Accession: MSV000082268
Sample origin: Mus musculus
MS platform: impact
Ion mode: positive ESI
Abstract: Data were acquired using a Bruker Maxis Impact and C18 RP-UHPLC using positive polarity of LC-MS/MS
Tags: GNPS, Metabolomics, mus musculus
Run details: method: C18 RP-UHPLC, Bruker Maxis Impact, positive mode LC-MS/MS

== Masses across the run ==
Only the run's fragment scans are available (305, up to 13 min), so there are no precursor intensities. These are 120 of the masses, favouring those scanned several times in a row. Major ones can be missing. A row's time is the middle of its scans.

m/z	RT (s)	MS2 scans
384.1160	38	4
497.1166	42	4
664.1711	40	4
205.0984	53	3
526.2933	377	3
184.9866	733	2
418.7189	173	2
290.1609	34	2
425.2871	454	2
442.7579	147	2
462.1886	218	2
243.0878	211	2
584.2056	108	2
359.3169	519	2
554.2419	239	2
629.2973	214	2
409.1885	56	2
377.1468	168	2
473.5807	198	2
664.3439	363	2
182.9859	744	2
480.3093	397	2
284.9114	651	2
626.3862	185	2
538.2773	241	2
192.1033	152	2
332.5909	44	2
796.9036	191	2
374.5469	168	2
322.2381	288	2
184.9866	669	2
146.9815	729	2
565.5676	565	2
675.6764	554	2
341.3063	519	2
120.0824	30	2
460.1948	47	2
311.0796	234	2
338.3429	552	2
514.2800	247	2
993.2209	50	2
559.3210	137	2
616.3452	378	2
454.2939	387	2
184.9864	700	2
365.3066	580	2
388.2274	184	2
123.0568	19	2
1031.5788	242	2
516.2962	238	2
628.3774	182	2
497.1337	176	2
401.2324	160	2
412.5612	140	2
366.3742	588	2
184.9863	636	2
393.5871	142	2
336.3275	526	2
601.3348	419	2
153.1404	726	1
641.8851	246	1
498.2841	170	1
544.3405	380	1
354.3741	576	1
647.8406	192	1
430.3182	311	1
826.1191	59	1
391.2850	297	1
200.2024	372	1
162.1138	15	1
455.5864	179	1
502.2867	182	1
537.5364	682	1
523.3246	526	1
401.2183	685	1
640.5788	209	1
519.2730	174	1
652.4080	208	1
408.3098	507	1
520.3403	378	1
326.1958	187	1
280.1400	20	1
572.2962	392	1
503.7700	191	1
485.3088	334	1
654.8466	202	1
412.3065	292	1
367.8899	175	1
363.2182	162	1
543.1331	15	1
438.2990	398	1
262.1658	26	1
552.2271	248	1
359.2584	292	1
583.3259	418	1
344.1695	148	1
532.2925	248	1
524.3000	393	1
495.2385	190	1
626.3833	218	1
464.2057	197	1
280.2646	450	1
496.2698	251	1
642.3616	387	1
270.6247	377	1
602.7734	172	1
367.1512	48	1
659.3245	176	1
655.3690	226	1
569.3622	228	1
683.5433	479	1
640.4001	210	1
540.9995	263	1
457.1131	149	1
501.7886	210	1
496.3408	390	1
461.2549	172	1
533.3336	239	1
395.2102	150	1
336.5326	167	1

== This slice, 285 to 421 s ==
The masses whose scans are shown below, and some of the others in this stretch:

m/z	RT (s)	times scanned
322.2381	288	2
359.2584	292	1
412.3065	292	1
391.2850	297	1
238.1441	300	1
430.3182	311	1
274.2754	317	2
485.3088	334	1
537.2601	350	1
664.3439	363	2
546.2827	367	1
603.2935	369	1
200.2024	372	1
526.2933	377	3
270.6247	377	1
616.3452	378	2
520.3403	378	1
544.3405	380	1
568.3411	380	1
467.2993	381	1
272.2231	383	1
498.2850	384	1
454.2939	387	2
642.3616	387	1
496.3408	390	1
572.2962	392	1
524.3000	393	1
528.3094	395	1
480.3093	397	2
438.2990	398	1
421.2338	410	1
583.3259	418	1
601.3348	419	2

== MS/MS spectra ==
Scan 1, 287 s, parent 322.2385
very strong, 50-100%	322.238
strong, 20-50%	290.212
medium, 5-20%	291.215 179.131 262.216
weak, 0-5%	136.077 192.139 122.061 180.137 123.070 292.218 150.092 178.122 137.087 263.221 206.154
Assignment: Tentatively methyl 12-(5-hydroxy-6-methyl-2-pyridinyl)dodecanoate, COC(=O)CCCCCCCCCCCc1ccc(O)c(C)n1 or a related isomer (C19H31NO3, [M+H]+). Estimated probability 0.50.
Structure candidates for C19H31NO3 [M+H]+, most likely first:
methyl 12-(5-hydroxy-6-methyl-2-pyridinyl)dodecanoate, COC(=O)CCCCCCCCCCCc1ccc(O)c(C)n1 0.27
other 0.73
Peak assignments:
322.238 C19H32NO3+ (precursor)
290.212 C18H28NO2+ (loss of CH4O)
262.216 C17H28NO+ (loss of C2H4O2)
192.139 C12H18NO+
180.137 C11H18NO+
136.077 C8H10NO+
122.061 C7H8NO+

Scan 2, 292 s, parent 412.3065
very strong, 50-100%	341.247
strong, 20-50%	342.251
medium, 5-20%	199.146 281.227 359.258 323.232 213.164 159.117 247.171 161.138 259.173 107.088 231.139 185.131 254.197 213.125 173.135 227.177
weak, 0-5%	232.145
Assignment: Tentative composition C23H42NO5+. This ion alone may not settle the call. Estimated probability 0.83.
Peak assignments:
359.258 C23H35O3+ (loss of 2 H2O + NH3)
341.247 C23H33O2+
281.227 C21H29+
213.164 C16H21+
173.135 C13H17+
159.117 C12H15+

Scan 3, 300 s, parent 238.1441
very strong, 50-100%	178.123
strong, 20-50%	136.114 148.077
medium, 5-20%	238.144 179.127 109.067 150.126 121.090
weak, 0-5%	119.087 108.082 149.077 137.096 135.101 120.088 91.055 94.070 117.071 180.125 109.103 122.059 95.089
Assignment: Ion C13H20NO3+, likely [M+H]+ of C13H19NO3; structure open. Estimated probability 0.85.
Peak assignments:
238.144 C13H20NO3+ (precursor)
178.123 C11H16NO+ (loss of C2H4O2)
148.077 C9H10NO+ (loss of C4H10O2)
137.096 C9H13O+
136.114 C9H14N+
119.087 C9H11+
109.067 C7H9O+
108.082 C7H10N+

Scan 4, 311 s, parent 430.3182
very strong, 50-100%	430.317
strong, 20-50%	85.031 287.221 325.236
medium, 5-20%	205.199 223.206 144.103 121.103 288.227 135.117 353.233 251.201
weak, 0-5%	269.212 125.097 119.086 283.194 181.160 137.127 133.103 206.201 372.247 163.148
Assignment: Composition C23H44NO6+; not identified further. Estimated probability 1.00.
Peak assignments:
430.317 C23H44NO6+ (precursor)
353.233 C20H33O5+
325.236 C19H33O4+
287.221 C16H31O4+
283.194 C16H27O4+
269.212 C16H29O3+
251.201 C16H27O2+
223.206 C15H27O+
181.160 C12H21O+
163.148 C12H19+
144.103 C7H14NO2+
135.117 C10H15+
133.103 C10H13+
125.097 C8H13O+
121.103 C9H13+
119.086 C9H11+

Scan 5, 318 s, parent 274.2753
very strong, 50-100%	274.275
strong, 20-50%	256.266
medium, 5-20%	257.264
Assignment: Composition C16H36NO2+; not identified further. This scan alone may not settle the call. Estimated probability 0.98.
Structure candidates, most likely first:
Palmitic acid, CCCCCCCCCCCCCCCC(=O)O as [M+NH4]+ 0.29
Lauryldiethanolamine, CCCCCCCCCCCCN(CCO)CCO as [M+H]+ 0.03
other 0.68
Peak assignments:
274.275 C16H36NO2+ (precursor)
256.266 C16H34NO+ (loss of H2O)

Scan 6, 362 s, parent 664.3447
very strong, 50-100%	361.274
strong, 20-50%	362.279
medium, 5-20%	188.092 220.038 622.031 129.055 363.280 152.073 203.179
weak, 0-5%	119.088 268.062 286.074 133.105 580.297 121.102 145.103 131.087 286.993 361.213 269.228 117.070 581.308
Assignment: Ion C31H55NO12P+, likely [M+H]+ of C31H54NO12P; structure open. Estimated probability 0.88.
Structure candidates for C31H54NO12P [M+H]+, most likely first:
CCCCCC=CCC=CCC=CCC=CCCCC(=O)OC(CO)COP(=O)(O)OCCNCC1(O)OCC(O)C(O)C1O (in silico) 0.15
CCCCCC=CCC=CCC=CCC=CCCCC(=O)OCC(O)COP(=O)(O)OCCNCC1(O)OCC(O)C(O)C1O (in silico) 0.06
other 0.79
Peak assignments:
361.274 C23H37O3+
286.074 C15H12NO5+
220.038 C7H11NO5P+
203.179 C15H23+
188.092 C8H14NO4+
129.055 C6H9O3+

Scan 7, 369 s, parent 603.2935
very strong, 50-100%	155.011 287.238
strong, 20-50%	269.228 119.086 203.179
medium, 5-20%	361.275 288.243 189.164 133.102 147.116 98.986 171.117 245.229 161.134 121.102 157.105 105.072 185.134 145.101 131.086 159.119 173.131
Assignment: Tentative composition C29H48O11P+. Estimated probability 0.73.
Peak assignments:
361.275 C23H37O3+
287.238 C20H31O+
269.228 C20H29+
245.229 C18H29+
203.179 C15H23+
189.164 C14H21+
185.134 C14H17+
171.117 C13H15+
161.134 C12H17+
159.119 C12H15+
155.011 C3H8O5P+
147.116 C11H15+
145.101 C11H13+
133.102 C10H13+
131.086 C10H11+
121.102 C9H13+
119.086 C9H11+
105.072 C8H9+
98.986 H4O4P+

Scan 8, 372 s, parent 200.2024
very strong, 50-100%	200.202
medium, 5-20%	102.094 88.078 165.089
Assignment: Ion C12H26NO+, likely [M+H]+ of C12H25NO; structure open. Estimated probability 0.78.
Structure candidates for C12H25NO [M+H]+, most likely first:
Dodecanamide, CCCCCCCCCCCC(N)=O 0.35
N-(8-methylnonyl)acetamide, CC(=O)NCCCCCCCC(C)C 0.10
other 0.55
Peak assignments:
200.202 C12H26NO+ (precursor)
102.094 C5H12NO+ (loss of C7H14)
88.078 C4H10NO+

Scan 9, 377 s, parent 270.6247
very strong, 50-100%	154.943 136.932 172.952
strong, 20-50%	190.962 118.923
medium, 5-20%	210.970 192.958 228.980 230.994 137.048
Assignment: Likely inorganic or metal-containing ion. Estimated probability 0.80.

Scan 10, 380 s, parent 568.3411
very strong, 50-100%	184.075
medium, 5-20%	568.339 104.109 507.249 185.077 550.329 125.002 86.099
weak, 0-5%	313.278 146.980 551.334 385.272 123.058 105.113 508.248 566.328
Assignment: Probably LPC 22:6, C30H50NO7P, as [M+H]+. Estimated probability 0.86.
Peak assignments:
568.339 C30H51NO7P+ (precursor)
550.329 C30H49NO6P+ (loss of H2O)
125.002 C2H6O4P+
104.109 C5H14NO+

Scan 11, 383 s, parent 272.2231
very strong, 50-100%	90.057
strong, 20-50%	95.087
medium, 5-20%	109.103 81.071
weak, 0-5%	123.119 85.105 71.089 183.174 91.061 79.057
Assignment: Composition C15H30NO3+; not identified further. This scan alone may not settle the call. Much of the strong signal is not assigned to this ion.

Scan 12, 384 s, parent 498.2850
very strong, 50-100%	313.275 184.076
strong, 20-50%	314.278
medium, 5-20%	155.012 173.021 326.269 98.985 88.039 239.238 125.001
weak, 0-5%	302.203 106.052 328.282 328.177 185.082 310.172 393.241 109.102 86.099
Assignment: A weak lead: LPS 16:0, C22H44NO9P, [M+H]+. Estimated probability 0.69.
Peak assignments:
326.269 C19H36NO3+
313.275 C19H37O3+
239.238 C16H31O+
173.021 C3H10O6P+
125.001 C2H6O4P+
106.052 C3H8NO3+
98.985 H4O4P+
88.039 C3H6NO2+

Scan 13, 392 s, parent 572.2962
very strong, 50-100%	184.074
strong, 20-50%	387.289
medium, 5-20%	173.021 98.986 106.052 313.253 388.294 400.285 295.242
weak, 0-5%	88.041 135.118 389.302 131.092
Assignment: A weak lead: LPS 22:5, C28H46NO9P, [M+H]+. Estimated probability 0.65.
Peak assignments:
387.289 C25H39O3+
313.253 C22H33O+
184.074 C5H15NO4P+
173.021 C3H10O6P+
135.118 C10H15+
106.052 C3H8NO3+
98.986 H4O4P+
88.041 C3H6NO2+

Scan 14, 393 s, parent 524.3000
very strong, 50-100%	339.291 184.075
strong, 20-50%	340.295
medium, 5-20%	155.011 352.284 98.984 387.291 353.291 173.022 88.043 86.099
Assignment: A weak lead: LPS 18:1, C24H46NO9P, [M+H]+. Estimated probability 0.64.
Peak assignments:
352.284 C21H38NO3+
339.291 C21H39O3+
173.022 C3H10O6P+
155.011 C3H8O5P+
98.984 H4O4P+

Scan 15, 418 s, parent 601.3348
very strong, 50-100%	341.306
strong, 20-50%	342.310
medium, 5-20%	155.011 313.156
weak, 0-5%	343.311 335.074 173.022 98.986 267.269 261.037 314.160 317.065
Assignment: Probably LPI 18:0, C27H53O12P, as [M+H]+. Estimated probability 0.78.
Peak assignments:
341.306 C21H41O3+
313.156 C16H26O4P+
155.011 C3H8O5P+

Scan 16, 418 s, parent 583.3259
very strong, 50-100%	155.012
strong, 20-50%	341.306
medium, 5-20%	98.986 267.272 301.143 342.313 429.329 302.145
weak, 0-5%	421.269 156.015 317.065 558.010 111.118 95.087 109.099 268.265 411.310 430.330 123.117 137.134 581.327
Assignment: Probably LPI 18:0, C27H53O12P, as [M+H-H2O]+. Estimated probability 0.77.
Peak assignments:
341.306 C21H41O3+
267.272 C18H35O+
111.118 C8H15+

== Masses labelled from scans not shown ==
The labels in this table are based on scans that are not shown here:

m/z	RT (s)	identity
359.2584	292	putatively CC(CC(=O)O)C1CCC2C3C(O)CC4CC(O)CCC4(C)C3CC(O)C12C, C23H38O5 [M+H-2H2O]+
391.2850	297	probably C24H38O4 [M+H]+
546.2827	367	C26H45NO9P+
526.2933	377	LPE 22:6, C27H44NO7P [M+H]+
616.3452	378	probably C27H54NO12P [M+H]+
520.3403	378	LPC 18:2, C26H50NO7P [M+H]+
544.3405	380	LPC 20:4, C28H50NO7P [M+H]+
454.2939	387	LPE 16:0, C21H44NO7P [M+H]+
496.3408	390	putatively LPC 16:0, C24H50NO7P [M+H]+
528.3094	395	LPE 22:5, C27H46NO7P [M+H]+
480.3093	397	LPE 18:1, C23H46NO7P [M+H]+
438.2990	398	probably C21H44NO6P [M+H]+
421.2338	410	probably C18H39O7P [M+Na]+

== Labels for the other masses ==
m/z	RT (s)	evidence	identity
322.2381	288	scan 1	tentatively methyl 12-(5-hydroxy-6-methyl-2-pyridinyl)dodecanoate or an isomer, C19H31NO3 [M+H]+
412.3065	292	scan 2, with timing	probably [M+NH4]+ of the molecule that gives 359.2584 (C23H38O5)
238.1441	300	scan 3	probably C13H19NO3 [M+H]+
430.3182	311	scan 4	C23H44NO6+
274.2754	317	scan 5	probably C16H36NO2+
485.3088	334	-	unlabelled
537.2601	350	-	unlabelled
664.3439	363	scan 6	probably C31H54NO12P [M+H]+
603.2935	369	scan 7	tentatively C29H48O11P+
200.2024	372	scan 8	probably C12H25NO [M+H]+
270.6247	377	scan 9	probably an inorganic or metal-containing ion
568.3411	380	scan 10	likely LPC 22:6, C30H50NO7P [M+H]+
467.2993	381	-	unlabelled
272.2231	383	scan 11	probably C15H30NO3+ (the spectrum may be mixed)
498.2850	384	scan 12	tentatively LPS 16:0, C22H44NO9P [M+H]+
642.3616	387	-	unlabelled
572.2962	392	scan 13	tentatively LPS 22:5, C28H46NO9P [M+H]+
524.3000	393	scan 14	tentatively LPS 18:1, C24H46NO9P [M+H]+
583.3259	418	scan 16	likely LPI 18:0, C27H53O12P [M+H-H2O]+
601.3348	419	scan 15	likely LPI 18:0, C27H53O12P [M+H]+

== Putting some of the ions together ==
- At 292 s, 2 masses probably come from one molecule, putatively CC(CC(=O)O)C1CCC2C3C(O)CC4CC(O)CCC4(C)C3CC(O)C12C (C23H38O5): 359.2584 [M+H-2H2O]+ and 412.3065 [M+NH4]+.